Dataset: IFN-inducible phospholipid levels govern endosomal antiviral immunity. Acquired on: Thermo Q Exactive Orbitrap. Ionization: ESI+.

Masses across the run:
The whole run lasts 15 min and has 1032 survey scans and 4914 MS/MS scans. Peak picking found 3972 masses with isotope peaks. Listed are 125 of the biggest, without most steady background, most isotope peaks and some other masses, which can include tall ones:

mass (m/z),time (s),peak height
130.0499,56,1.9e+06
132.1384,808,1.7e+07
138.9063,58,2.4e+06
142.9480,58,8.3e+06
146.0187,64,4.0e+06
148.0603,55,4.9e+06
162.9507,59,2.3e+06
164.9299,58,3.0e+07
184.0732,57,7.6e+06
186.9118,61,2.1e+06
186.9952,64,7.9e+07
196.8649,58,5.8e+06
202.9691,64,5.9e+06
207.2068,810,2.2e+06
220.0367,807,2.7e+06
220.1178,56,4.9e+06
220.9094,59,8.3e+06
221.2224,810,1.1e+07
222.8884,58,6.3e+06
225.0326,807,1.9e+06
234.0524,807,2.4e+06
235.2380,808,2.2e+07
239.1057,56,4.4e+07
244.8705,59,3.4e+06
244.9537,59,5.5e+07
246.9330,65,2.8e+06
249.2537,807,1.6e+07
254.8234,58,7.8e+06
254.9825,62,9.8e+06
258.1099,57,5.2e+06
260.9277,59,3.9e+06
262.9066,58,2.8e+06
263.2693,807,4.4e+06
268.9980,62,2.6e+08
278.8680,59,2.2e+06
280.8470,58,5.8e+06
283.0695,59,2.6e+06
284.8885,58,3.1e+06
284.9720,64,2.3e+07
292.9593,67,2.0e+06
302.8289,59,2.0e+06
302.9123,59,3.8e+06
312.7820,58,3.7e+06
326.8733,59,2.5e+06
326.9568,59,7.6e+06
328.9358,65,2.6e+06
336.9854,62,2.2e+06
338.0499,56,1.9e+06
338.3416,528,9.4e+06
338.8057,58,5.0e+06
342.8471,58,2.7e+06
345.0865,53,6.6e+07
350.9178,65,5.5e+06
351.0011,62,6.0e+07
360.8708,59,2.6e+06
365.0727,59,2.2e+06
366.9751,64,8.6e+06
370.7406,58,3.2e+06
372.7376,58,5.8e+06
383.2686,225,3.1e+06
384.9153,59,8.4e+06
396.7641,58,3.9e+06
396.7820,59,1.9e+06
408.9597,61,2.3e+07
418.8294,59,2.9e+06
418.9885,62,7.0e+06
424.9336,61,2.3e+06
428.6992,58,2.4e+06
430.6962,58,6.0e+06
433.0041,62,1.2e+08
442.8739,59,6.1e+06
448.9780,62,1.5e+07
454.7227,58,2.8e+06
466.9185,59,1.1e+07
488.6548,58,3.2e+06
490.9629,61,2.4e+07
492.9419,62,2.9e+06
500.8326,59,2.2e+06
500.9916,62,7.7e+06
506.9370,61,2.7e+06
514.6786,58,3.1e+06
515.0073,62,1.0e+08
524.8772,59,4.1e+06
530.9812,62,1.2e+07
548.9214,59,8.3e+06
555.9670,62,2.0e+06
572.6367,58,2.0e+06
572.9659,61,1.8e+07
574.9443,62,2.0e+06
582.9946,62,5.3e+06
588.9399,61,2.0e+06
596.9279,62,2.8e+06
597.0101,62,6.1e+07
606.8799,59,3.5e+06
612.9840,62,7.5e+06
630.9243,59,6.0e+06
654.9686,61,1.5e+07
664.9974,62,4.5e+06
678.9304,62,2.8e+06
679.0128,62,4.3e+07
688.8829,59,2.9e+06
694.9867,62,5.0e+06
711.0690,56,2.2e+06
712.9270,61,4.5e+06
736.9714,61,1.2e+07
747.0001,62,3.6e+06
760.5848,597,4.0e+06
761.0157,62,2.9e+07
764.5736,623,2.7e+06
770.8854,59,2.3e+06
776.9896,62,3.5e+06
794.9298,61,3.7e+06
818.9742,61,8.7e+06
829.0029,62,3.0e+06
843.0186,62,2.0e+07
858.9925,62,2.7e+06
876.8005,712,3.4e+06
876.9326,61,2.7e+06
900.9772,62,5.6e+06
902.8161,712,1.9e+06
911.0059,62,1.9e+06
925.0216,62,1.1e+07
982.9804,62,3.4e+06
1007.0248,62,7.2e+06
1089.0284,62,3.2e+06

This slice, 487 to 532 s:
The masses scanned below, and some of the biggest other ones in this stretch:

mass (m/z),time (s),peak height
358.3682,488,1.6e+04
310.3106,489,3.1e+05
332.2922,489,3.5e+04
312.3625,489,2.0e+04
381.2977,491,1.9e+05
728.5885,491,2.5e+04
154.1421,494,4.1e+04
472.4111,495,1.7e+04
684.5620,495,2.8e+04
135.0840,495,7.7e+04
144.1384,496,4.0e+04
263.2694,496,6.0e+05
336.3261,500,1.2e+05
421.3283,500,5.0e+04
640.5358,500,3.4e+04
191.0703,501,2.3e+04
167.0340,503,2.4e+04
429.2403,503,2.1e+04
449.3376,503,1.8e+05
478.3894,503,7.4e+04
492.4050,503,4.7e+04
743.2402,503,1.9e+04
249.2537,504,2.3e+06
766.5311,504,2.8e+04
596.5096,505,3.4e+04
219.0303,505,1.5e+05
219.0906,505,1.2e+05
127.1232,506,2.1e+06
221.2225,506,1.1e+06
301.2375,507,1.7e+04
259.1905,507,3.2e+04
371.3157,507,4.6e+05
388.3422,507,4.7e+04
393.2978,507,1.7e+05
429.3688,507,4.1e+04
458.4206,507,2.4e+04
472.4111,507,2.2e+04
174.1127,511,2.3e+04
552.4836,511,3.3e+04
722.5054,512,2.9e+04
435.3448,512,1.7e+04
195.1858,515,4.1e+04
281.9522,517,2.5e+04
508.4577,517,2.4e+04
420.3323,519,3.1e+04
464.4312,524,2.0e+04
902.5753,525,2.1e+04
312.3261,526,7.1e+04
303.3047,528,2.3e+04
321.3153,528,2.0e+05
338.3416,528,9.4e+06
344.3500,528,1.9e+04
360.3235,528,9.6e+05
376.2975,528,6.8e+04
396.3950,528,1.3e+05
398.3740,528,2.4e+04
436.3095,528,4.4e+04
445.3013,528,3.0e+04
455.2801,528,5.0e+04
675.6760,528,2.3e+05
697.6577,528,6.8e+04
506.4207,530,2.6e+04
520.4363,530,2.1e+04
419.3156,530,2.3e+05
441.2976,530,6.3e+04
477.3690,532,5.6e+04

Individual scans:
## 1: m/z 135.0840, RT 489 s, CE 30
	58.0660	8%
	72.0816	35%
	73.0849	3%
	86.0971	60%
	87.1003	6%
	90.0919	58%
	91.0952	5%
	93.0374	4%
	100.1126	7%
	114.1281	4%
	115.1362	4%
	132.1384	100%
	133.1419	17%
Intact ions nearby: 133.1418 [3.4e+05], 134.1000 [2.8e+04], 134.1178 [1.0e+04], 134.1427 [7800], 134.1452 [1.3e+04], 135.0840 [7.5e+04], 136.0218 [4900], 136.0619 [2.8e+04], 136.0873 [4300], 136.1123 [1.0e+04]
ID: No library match. No formula scored well.

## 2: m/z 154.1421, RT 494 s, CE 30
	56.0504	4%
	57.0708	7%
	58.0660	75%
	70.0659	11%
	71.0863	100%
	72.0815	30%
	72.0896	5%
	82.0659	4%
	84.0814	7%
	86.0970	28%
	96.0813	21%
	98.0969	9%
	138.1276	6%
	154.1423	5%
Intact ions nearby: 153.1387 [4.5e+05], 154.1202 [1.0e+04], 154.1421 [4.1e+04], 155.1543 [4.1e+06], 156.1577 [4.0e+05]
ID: Ion formula C9H17N2+; adduct and structure open. The selected precursor is its M+1 isotope peak. (p = 0.97)

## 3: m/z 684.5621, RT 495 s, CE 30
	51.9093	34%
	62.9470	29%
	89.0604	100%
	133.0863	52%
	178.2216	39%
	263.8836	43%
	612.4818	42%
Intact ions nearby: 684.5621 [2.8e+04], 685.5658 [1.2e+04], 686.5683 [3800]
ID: C36H78NO10+; most likely C36H74O10 as [M+NH4]+. No structure assigned.

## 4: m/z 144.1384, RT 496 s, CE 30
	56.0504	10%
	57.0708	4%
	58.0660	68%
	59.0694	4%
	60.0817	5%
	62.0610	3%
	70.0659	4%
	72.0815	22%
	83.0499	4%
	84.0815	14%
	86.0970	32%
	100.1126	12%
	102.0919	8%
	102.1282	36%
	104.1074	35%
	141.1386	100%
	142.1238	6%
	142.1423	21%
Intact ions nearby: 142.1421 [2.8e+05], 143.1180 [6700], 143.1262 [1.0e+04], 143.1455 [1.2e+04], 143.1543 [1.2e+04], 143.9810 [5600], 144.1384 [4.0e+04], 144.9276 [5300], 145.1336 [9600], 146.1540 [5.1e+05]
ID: C8H18NO+; most likely C8H17NO as [M+H]+. No structure assigned. (p = 0.83).
Peaks: 104.1074: C5H14NO+; 102.1282: C6H16N+; 102.0919: C5H12NO+; 100.1126: C6H14N+; 86.0970: C5H12N+; 84.0815: C5H10N+; 72.0815: C4H10N+; 70.0659: C4H8N+; 60.0817: C3H10N+; 58.0660: C3H8N+; 56.0504: C3H6N+

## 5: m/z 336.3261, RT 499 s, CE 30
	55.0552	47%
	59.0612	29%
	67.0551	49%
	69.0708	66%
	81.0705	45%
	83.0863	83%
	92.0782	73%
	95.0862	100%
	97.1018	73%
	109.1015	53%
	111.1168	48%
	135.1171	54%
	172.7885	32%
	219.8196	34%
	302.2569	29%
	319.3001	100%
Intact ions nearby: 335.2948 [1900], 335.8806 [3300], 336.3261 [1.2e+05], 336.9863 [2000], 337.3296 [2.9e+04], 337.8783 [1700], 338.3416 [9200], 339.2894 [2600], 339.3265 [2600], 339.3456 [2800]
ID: Ion formula C22H42NO+; adduct and structure open. (p = 0.96).
Peaks: 319.3001: C22H39O+; 135.1171: C10H15+; 111.1168: C8H15+; 109.1015: C8H13+; 97.1018: C7H13+; 95.0862: C7H11+; 83.0863: C6H11+; 81.0705: C6H9+; 69.0708: C5H9+; 67.0551: C5H7+; 55.0552: C4H7+

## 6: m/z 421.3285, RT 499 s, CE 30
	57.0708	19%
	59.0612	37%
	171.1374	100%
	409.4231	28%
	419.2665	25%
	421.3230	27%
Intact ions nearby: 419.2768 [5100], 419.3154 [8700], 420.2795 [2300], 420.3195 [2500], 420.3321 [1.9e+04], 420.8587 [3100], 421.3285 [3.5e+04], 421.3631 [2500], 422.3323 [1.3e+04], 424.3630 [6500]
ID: Best ion formula, uncertain: C24H46NaO4+. This ion alone may not settle the call.

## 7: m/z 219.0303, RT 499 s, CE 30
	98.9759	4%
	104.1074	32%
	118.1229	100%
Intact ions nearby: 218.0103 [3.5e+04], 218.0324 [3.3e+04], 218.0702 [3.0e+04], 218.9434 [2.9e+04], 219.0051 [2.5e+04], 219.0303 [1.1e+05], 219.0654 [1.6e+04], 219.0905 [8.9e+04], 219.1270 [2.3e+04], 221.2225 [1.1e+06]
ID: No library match. No formula scored well. The spectrum may be mixed.

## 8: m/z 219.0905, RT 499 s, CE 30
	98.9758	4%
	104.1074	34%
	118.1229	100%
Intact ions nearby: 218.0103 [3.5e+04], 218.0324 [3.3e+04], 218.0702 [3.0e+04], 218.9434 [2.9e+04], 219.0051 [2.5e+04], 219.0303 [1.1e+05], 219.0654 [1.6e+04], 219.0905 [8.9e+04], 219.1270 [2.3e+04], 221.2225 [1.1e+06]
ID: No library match. No formula scored well. Small ions: 118.1229 C6H16NO+, 104.1074 C5H14NO+. Often a marker: 104.1074 (choline); isomers are possible. The spectrum may be mixed.

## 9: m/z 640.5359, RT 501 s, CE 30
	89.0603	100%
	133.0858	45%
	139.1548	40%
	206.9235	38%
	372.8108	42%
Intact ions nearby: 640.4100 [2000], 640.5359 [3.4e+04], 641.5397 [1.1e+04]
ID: C34H74NO9+; most likely C34H70O9 as [M+NH4]+. No structure assigned. (p = 0.81).
Possible structures for C34H70O9 [M+NH4]+ (probability): 0.43 CCCCCCCCCCCCCCCCCCOCCOCCOCCOCCOCCOCCOCCOCCO; 0.03 CCCCCCCCCCOCCOCCOCCOCCOCCOCCOCCOCCOCCCCCCCC; 0.03 CCCCCCCCCCCCOCCOCCOCCOCCOCCOCCOCCOCCOCCCCCC; 0.51 other

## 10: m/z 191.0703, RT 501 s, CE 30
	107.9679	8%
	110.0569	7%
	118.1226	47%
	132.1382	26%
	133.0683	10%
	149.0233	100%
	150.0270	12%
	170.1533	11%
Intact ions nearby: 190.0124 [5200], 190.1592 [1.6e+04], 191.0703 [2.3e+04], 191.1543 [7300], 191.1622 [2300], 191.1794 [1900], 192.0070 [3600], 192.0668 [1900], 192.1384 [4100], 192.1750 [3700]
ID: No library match. No formula scored well. Mass differences fit C3H6 to 149.0233. Small ions: 149.0233 C8H5O3+. Often a marker: 149.0233 (phthalate); isomers are possible.

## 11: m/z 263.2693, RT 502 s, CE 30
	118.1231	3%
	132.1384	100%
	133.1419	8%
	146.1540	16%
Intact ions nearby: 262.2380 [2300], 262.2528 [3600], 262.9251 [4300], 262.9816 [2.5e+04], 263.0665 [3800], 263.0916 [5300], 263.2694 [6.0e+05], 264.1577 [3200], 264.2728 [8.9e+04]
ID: C14H35N2O2+; most likely C7H17NO as [2M+H]+. No structure assigned. (p = 0.72). Likely class: Organonitrogen compounds. This ion alone may not settle the call.
Peaks: 146.1540: C8H20NO+; 132.1384: C7H18NO+

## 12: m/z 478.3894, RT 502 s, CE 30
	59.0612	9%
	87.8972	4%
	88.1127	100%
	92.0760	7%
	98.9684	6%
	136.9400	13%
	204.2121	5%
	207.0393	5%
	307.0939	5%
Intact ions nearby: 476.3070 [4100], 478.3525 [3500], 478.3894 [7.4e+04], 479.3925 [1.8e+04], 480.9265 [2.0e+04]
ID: Best ion formula, uncertain: C29H52NO4+. (p = 0.68). Likely class: Steroids and steroid derivatives.
Peaks: 88.1127: C5H14N+

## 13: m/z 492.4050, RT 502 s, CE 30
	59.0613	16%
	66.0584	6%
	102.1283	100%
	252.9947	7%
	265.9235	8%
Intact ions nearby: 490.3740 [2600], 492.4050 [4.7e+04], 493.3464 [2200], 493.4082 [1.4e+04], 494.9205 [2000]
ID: Best ion formula, uncertain: C30H54NO4+. (p = 0.52).
Peaks: 102.1283: C6H16N+

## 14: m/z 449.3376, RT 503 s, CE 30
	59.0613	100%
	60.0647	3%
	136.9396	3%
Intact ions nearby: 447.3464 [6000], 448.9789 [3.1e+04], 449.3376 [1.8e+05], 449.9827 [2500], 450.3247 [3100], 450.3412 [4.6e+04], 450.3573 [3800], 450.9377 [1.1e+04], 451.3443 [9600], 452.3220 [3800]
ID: Best ion formula, uncertain: C26H45N2O4+. (p = 0.51).
Peaks: 59.0613: C2H7N2+

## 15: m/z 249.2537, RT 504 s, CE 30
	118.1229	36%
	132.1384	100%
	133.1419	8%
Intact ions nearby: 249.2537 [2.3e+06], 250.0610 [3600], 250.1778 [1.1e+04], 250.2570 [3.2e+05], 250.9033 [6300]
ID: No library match. No formula scored well. Small ions: 132.1384 C7H18NO+, 118.1229 C6H16NO+.

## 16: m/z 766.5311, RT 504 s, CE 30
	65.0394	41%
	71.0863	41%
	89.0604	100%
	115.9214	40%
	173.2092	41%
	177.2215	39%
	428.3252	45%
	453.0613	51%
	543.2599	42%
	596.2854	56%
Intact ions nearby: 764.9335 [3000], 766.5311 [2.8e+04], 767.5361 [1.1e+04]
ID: Best ion formula, uncertain: C39H76NO13+. Much of the strong signal is not assigned to this ion.

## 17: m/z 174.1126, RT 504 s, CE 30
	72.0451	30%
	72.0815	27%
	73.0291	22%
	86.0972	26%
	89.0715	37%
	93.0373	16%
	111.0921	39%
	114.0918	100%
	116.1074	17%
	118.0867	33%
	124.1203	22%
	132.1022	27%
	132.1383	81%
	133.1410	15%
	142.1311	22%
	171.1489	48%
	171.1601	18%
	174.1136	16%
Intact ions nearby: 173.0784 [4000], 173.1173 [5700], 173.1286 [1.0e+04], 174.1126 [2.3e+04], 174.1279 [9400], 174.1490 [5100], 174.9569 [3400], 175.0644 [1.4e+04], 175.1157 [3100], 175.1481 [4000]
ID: C8H16NO3+; most likely C8H15NO3 as [M+H]+. No structure assigned.

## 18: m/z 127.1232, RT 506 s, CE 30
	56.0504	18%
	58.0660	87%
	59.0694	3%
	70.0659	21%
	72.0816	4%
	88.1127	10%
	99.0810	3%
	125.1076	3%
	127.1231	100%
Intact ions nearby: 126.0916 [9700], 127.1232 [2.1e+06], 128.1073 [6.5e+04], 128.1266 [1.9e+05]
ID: C7H15N2+; most likely C7H14N2 as [M+H]+. No structure assigned. (p = 0.71).
Peaks: 127.1231: C7H15N2+ precursor; 88.1127: C5H14N+; 72.0816: C4H10N+; 70.0659: C4H8N+; 58.0660: C3H8N+; 56.0504: C3H6N+

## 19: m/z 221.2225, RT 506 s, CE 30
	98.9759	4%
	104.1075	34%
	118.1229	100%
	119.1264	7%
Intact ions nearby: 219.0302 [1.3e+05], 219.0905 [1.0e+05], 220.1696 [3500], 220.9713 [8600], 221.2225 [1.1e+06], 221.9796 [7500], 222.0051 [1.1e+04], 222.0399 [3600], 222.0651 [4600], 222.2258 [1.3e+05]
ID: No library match. No formula scored well. Small ions: 118.1229 C6H16NO+, 104.1075 C5H14NO+. Often a marker: 104.1075 (choline); isomers are possible.

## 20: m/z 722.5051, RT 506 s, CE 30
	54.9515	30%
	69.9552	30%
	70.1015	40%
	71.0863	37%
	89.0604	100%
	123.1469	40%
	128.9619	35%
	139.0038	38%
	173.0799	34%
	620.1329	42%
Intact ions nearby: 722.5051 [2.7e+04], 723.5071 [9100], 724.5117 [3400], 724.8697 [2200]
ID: Best ion formula, uncertain: C37H72NO12+. A better scan would help confirm this. Much of the strong signal is not assigned to this ion.

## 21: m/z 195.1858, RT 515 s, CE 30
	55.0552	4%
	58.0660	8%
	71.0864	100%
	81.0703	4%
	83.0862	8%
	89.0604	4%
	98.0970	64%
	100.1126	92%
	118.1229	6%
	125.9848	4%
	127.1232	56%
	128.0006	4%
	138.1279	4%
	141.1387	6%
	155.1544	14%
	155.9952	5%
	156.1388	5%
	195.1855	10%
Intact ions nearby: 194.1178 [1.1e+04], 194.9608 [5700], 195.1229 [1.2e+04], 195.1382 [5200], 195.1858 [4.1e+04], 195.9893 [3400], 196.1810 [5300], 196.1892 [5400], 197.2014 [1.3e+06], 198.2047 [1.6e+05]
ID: Ion formula C12H23N2+; adduct and structure open. (p = 0.96).
Peaks: 195.1855: C12H23N2+ precursor; 155.1544: C9H19N2+; 141.1387: C8H17N2+; 127.1232: C7H15N2+; 100.1126: C6H14N+; 98.0970: C6H12N+; 83.0862: C6H11+; 81.0703: C6H9+; 71.0864: C5H11+; 58.0660: C3H8N+; 55.0552: C4H7+

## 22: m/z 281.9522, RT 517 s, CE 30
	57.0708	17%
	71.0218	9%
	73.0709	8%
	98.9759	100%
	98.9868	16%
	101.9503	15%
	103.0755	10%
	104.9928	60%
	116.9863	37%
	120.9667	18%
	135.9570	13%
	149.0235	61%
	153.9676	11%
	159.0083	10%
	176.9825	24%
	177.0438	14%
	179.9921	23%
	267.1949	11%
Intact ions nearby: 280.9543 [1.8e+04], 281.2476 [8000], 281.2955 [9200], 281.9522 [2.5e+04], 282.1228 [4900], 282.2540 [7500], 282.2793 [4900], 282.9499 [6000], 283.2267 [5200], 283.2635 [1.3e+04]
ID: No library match. No formula scored well. The spectrum may be mixed.

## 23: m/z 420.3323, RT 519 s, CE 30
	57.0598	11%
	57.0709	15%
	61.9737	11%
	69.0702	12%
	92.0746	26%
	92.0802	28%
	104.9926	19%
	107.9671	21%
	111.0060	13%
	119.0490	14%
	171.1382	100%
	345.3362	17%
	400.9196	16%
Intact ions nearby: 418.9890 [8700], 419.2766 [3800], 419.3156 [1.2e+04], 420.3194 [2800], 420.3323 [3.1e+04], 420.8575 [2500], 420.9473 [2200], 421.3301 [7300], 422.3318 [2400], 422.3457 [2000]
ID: Tentatively Triethylene glycol bis(2-ethylhexanoate), CCCCC(CC)C(=O)OCCOCCOCCOC(=O)C(CC)CCCC or a related isomer (C22H42O6, [M+NH4]+).

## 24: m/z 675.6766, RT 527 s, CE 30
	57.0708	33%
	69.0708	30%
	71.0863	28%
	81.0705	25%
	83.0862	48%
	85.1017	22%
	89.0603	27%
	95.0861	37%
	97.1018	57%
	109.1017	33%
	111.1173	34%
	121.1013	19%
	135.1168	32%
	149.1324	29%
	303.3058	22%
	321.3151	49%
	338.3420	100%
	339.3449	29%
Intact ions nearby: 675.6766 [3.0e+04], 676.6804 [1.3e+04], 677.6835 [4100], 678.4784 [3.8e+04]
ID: Ion formula C44H87N2O2+; adduct and structure open. (p = 0.99). Likely class: Fatty Acyls.
Peaks: 338.3420: C22H44NO+; 303.3058: C22H39+; 149.1324: C11H17+; 135.1168: C10H15+; 121.1013: C9H13+; 111.1173: C8H15+; 109.1017: C8H13+; 97.1018: C7H13+; 95.0861: C7H11+; 85.1017: C6H13+; 83.0862: C6H11+; 81.0705: C6H9+; 71.0863: C5H11+; 69.0708: C5H9+; 57.0708: C4H9+

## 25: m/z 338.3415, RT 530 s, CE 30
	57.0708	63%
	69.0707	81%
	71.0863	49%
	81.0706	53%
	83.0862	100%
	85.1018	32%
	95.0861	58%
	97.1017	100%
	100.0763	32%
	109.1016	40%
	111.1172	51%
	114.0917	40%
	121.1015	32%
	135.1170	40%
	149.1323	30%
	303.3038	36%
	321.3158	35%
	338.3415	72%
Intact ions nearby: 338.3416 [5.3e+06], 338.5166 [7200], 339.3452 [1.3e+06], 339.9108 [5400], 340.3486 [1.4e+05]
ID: Ion formula C22H44NO+; adduct and structure open. Possibly formed in the source. (p = 1.00).
Peaks: 338.3415: C22H44NO+ precursor; 321.3158: C22H41O+; 149.1323: C11H17+; 135.1170: C10H15+; 121.1015: C9H13+; 114.0917: C6H12NO+; 111.1172: C8H15+; 109.1016: C8H13+; 100.0763: C5H10NO+; 97.1017: C7H13+; 95.0861: C7H11+; 85.1018: C6H13+; 83.0862: C6H11+; 81.0706: C6H9+; 71.0863: C5H11+; 69.0707: C5H9+; 57.0708: C4H9+

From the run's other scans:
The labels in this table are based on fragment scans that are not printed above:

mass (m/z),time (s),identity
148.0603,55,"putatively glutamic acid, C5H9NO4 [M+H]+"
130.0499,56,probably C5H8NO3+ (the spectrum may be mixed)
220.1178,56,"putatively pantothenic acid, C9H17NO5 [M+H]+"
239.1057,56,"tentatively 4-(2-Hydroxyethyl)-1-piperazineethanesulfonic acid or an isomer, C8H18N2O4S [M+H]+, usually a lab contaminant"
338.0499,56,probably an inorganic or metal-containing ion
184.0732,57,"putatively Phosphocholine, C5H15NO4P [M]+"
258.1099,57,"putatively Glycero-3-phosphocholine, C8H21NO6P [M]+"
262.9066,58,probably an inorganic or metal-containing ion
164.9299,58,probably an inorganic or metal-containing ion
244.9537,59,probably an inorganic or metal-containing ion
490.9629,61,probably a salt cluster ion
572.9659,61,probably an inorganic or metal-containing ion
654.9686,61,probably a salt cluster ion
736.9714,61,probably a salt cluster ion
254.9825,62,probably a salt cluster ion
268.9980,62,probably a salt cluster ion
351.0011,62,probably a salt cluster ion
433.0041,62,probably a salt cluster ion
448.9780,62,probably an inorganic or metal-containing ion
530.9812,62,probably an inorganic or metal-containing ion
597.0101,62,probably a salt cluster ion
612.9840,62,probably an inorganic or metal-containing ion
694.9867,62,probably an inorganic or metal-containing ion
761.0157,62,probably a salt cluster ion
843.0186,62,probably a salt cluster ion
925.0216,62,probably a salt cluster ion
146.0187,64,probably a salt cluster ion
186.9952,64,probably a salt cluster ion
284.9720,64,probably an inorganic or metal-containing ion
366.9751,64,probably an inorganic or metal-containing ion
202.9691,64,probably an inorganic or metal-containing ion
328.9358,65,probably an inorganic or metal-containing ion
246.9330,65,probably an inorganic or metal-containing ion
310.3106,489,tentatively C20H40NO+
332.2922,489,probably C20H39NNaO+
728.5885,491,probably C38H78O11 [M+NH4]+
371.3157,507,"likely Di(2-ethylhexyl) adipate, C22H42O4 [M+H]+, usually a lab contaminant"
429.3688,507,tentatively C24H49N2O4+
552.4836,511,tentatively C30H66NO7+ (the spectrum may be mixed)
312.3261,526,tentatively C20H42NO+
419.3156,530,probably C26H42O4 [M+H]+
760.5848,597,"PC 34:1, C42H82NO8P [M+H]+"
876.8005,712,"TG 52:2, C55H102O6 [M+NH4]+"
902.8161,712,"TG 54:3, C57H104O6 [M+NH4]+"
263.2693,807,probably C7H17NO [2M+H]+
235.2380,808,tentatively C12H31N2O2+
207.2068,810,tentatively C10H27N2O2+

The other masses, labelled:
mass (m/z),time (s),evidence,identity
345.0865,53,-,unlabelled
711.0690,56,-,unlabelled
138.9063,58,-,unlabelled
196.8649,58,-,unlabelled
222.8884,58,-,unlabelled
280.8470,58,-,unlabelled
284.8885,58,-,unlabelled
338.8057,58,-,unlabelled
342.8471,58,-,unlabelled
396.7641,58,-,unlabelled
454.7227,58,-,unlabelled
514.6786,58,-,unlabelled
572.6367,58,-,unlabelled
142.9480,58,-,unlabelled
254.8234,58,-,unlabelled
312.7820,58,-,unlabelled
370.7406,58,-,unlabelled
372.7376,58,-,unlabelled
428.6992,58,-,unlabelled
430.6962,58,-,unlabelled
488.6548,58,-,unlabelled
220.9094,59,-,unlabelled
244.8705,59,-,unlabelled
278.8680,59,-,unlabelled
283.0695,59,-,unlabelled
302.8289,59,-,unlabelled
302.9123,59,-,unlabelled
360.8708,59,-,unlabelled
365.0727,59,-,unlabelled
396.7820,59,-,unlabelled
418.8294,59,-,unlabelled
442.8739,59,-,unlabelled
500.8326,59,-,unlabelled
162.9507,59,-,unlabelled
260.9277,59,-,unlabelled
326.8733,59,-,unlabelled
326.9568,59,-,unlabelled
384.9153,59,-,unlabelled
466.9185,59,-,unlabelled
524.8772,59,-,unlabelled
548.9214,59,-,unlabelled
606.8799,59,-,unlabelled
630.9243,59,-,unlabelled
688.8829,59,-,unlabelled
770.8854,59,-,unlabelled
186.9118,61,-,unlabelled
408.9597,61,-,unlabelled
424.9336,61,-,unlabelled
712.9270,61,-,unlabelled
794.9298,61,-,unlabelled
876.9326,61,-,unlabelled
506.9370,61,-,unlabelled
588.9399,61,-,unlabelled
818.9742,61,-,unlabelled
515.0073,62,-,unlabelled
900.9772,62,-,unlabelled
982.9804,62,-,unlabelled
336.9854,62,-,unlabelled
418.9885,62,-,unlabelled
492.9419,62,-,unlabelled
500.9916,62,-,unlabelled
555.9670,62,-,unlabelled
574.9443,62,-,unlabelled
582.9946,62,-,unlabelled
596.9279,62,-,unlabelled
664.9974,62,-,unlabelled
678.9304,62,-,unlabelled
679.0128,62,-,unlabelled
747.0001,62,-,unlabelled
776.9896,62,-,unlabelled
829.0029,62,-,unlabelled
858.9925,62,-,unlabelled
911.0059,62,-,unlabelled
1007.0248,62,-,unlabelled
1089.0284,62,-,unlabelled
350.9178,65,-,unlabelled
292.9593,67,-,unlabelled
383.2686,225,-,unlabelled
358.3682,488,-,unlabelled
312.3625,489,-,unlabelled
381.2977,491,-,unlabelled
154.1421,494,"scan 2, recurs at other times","perhaps an isotope peak of C9H17N2+ (perhaps background, or a peak's tail)"
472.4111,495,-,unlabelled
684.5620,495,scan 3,probably C36H74O10 [M+NH4]+
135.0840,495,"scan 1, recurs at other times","unlabelled (perhaps background, or a peak's tail)"
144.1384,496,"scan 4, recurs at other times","probably C8H17NO [M+H]+ (perhaps background, or a peak's tail)"
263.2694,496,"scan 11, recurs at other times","probably C7H17NO [2M+H]+ (perhaps background, or a peak's tail)"
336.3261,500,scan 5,C22H42NO+
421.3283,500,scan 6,tentatively C24H46NaO4+
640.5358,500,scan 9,probably C34H70O9 [M+NH4]+
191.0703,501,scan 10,unlabelled
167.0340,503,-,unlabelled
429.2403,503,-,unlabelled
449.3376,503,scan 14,tentatively C26H45N2O4+
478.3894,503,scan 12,tentatively C29H52NO4+
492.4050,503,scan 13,tentatively C30H54NO4+
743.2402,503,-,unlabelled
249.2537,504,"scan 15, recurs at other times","unlabelled (perhaps background, or a peak's tail)"
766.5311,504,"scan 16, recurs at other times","tentatively C39H76NO13+ (the spectrum may be mixed) (perhaps background, or a peak's tail)"
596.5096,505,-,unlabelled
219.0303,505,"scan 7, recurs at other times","unlabelled (perhaps background, or a peak's tail)"
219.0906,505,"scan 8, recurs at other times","unlabelled (perhaps background, or a peak's tail)"
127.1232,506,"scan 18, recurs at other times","probably C7H14N2 [M+H]+ (perhaps background, or a peak's tail)"
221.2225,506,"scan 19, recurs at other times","unlabelled (perhaps background, or a peak's tail)"
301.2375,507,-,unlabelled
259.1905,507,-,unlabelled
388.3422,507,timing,"probably [M+NH4]+ of the molecule that gives 371.3157 (likely Di(2-ethylhexyl) adipate), usually a lab contaminant"
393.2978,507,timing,"probably [M+Na]+ of the molecule that gives 371.3157 (likely Di(2-ethylhexyl) adipate), usually a lab contaminant"
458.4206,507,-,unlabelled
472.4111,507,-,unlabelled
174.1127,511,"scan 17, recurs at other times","probably C8H15NO3 [M+H]+ (perhaps background, or a peak's tail)"
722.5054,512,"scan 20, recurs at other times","tentatively C37H72NO12+ (the spectrum may be mixed) (perhaps background, or a peak's tail)"
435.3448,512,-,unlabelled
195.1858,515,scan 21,C12H23N2+
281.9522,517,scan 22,unlabelled
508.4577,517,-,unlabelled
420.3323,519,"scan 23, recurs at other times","tentatively Triethylene glycol bis(2-ethylhexanoate) or an isomer, C22H42O6 [M+NH4]+, usually a lab contaminant (perhaps background, or a peak's tail)"
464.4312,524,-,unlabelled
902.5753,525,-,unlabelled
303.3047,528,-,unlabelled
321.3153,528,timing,probably [M+H-NH3]+ of the molecule that gives 338.3416 (C22H43NO)
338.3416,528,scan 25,"C22H44NO+, which with 360.3235, 376.2975, 675.6760, 697.6577 and 321.3153 fits [M+H]+ of C22H43NO"
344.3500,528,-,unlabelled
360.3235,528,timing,probably [M+Na]+ of the molecule that gives 338.3416 (C22H43NO)
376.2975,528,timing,probably [M+K]+ of the molecule that gives 338.3416 (C22H43NO)
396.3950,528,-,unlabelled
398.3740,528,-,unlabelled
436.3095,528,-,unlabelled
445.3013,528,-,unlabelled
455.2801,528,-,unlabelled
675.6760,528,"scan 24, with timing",probably [2M+H]+ of the molecule that gives 338.3416 (C22H43NO)
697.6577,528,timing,probably [2M+Na]+ of the molecule that gives 338.3416 (C22H43NO)
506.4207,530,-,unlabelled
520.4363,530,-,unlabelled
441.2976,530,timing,probably [M+Na]+ of the molecule that gives 419.3156 (C26H42O4)
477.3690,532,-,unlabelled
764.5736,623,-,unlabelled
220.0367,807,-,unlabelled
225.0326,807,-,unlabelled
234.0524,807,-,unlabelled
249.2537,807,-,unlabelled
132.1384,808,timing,probably [M+H]+ of the molecule that gives 263.2693 (C7H17NO)
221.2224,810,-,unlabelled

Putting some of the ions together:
- At 507 s, 3 masses probably come from one molecule, likely Di(2-ethylhexyl) adipate (C22H42O4), usually a lab contaminant: 371.3157 [M+H]+, 393.2978 [M+Na]+ and 388.3422 [M+NH4]+.
- At 528 s, 6 masses probably come from one molecule, C22H43NO: 338.3416 [M+H]+, 360.3235 [M+Na]+, 376.2975 [M+K]+, 675.6760 [2M+H]+, 697.6577 [2M+Na]+ and 321.3153 [M+H-NH3]+.
- At 530 s, 2 masses probably come from one molecule, C26H42O4: 419.3156 [M+H]+ and 441.2976 [M+Na]+.
- At 807 s, 2 masses probably come from one molecule, C7H17NO: 263.2693 [2M+H]+ and 132.1384 [M+H]+.